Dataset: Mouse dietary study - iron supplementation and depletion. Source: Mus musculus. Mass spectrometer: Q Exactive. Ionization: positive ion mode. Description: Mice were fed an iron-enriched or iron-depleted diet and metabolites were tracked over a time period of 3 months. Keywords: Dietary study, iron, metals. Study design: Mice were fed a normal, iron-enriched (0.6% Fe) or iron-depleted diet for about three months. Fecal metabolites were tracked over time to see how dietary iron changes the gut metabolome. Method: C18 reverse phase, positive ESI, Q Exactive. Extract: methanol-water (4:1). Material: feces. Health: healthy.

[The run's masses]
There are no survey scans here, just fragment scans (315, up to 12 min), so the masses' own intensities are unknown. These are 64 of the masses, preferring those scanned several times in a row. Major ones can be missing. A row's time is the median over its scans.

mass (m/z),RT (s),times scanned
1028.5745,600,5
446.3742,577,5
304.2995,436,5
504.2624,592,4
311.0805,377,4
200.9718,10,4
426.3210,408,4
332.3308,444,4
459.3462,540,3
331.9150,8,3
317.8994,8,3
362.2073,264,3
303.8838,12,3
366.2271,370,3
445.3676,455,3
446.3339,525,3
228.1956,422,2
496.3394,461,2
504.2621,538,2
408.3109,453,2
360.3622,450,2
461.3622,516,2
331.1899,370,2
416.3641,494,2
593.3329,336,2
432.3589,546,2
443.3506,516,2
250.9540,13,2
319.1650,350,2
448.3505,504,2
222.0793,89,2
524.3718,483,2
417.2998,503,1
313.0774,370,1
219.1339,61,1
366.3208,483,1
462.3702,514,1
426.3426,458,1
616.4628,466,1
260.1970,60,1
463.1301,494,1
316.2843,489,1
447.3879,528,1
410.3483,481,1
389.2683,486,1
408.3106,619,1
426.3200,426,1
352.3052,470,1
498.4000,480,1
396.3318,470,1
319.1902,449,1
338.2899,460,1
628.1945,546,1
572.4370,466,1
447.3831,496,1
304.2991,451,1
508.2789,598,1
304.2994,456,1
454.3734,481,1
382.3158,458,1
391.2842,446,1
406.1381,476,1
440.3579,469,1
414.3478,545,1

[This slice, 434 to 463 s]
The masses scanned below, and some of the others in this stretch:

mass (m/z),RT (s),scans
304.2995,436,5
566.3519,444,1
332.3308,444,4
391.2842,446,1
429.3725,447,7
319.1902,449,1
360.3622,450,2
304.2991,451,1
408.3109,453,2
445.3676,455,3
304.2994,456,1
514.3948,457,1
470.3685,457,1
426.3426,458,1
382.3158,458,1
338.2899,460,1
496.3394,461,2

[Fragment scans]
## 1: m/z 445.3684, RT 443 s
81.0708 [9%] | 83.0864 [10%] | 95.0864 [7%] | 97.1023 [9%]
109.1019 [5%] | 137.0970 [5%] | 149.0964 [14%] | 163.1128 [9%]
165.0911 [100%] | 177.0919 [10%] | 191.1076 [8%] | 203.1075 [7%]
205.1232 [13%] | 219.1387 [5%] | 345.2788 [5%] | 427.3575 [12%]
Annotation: Ion formula C29H49O3+; adduct and structure open. Likely class: Prenol lipids.
Peaks:
81.0708: C6H9+
83.0864: C6H11+
95.0864: C7H11+
97.1023: C7H13+
109.1019: C8H13+
137.0970: C9H13O+
149.0964: C10H13O+
163.1128: C11H15O+
165.0911: C10H13O2+
177.0919: C11H13O2+
191.1076: C12H15O2+
203.1075: C13H15O2+
205.1232: C13H17O2+
219.1387: C14H19O2+
345.2788: C23H37O2+ (C6H12O lost)
427.3575: C29H47O2+ (H2O lost)

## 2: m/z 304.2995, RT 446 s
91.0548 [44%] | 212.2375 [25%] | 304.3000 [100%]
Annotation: Ion formula C21H38N+; adduct and structure open. Likely class: Benzene and substituted derivatives.
Peaks:
91.0548: C7H7+
212.2375: C14H30N+ (C7H8 lost)
304.3000: C21H38N+ precursor

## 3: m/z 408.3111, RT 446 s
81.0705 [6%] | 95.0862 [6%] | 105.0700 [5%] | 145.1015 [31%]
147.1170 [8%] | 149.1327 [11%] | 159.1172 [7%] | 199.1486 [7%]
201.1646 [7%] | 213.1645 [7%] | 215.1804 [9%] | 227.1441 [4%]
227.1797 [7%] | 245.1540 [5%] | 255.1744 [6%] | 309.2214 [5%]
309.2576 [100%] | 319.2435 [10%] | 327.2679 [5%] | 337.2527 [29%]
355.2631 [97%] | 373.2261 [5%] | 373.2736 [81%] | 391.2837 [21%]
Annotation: Formula C24H38O4, ion [M+NH4]+. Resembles 12-Ketolithocholic acid (CC(CCC(=O)O)C1CCC2C3CCC4CC(O)CCC4(C)C3CC(=O)C12C) but not peak for peak; possibly an isomer. Compound class: Steroids and steroid derivatives.
Peaks:
309.2576: C23H33+
337.2527: C24H33O+
355.2631: C24H35O2+ (2 H2O + NH3 lost)
373.2736: C24H37O3+ (H2O + NH3 lost)
391.2837: C24H39O4+ (NH3 lost)

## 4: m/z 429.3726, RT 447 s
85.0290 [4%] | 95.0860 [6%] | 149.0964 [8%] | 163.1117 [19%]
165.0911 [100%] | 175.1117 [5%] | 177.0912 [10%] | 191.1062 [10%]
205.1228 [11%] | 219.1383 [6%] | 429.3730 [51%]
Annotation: Ion formula C29H49O2+; adduct and structure open. Likely class: Prenol lipids.
Peaks:
85.0290: C4H5O2+
95.0860: C7H11+
149.0964: C10H13O+
163.1117: C11H15O+
165.0911: C10H13O2+
175.1117: C12H15O+
177.0912: C11H13O2+
191.1062: C12H15O2+
205.1228: C13H17O2+
219.1383: C14H19O2+
429.3730: C29H49O2+ precursor

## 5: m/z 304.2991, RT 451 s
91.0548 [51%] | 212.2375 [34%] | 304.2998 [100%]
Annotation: Ion formula C21H38N+; adduct and structure open. Likely class: Benzene and substituted derivatives.
Peaks:
91.0548: C7H7+
212.2375: C14H30N+ (C7H8 lost)
304.2998: C21H38N+ precursor

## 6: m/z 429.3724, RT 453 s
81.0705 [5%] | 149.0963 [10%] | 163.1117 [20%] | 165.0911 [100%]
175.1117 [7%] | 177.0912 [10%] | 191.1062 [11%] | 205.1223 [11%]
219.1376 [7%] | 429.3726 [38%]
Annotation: Ion formula C29H49O2+; adduct and structure open. Likely class: Prenol lipids.
Peaks:
81.0705: C6H9+
149.0963: C10H13O+
163.1117: C11H15O+
165.0911: C10H13O2+
175.1117: C12H15O+
177.0912: C11H13O2+
191.1062: C12H15O2+
205.1223: C13H17O2+
219.1376: C14H19O2+
429.3726: C29H49O2+ precursor

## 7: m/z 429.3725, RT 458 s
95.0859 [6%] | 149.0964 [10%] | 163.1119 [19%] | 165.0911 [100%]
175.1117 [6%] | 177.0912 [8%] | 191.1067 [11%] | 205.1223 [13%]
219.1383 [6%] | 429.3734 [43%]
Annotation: Ion formula C29H49O2+; adduct and structure open. Likely class: Prenol lipids.
Peaks:
95.0859: C7H11+
149.0964: C10H13O+
163.1119: C11H15O+
165.0911: C10H13O2+
175.1117: C12H15O+
177.0912: C11H13O2+
191.1067: C12H15O2+
205.1223: C13H17O2+
219.1383: C14H19O2+
429.3734: C29H49O2+ precursor

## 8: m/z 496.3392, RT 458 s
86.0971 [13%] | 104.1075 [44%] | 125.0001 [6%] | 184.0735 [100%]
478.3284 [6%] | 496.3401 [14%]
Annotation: LPC 16:0, C24H50NO7P, [M+H]+; lysophosphatidylcholine by its class-specific fragments.
Peaks:
86.0971: C5H12N+
104.1075: C5H14NO+
125.0001: C2H6O4P+
184.0735: C5H15NO4P+
478.3284: C24H49NO6P+ (H2O lost)
496.3401: C24H51NO7P+ precursor

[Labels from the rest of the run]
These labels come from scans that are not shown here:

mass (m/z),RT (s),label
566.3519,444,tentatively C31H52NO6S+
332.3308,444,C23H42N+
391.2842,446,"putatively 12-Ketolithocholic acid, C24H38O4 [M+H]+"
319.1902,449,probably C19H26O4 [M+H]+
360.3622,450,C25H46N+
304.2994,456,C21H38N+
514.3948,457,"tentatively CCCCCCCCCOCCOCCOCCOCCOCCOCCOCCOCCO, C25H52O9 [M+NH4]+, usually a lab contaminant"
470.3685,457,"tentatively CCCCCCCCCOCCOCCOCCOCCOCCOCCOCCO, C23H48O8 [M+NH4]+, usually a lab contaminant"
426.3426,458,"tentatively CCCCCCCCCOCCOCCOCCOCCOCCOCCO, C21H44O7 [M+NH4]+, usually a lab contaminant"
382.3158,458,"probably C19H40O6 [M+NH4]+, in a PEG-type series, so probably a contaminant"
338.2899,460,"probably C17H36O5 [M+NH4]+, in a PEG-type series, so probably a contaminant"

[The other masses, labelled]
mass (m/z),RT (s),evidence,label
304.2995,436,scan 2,C21H38N+
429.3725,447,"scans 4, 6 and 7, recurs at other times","C29H49O2+ (perhaps background, or a peak's tail)"
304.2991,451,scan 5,C21H38N+
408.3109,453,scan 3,"tentatively 12-Ketolithocholic acid or an isomer, C24H38O4 [M+NH4]+"
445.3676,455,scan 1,C29H49O3+
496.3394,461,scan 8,"LPC 16:0, C24H50NO7P [M+H]+"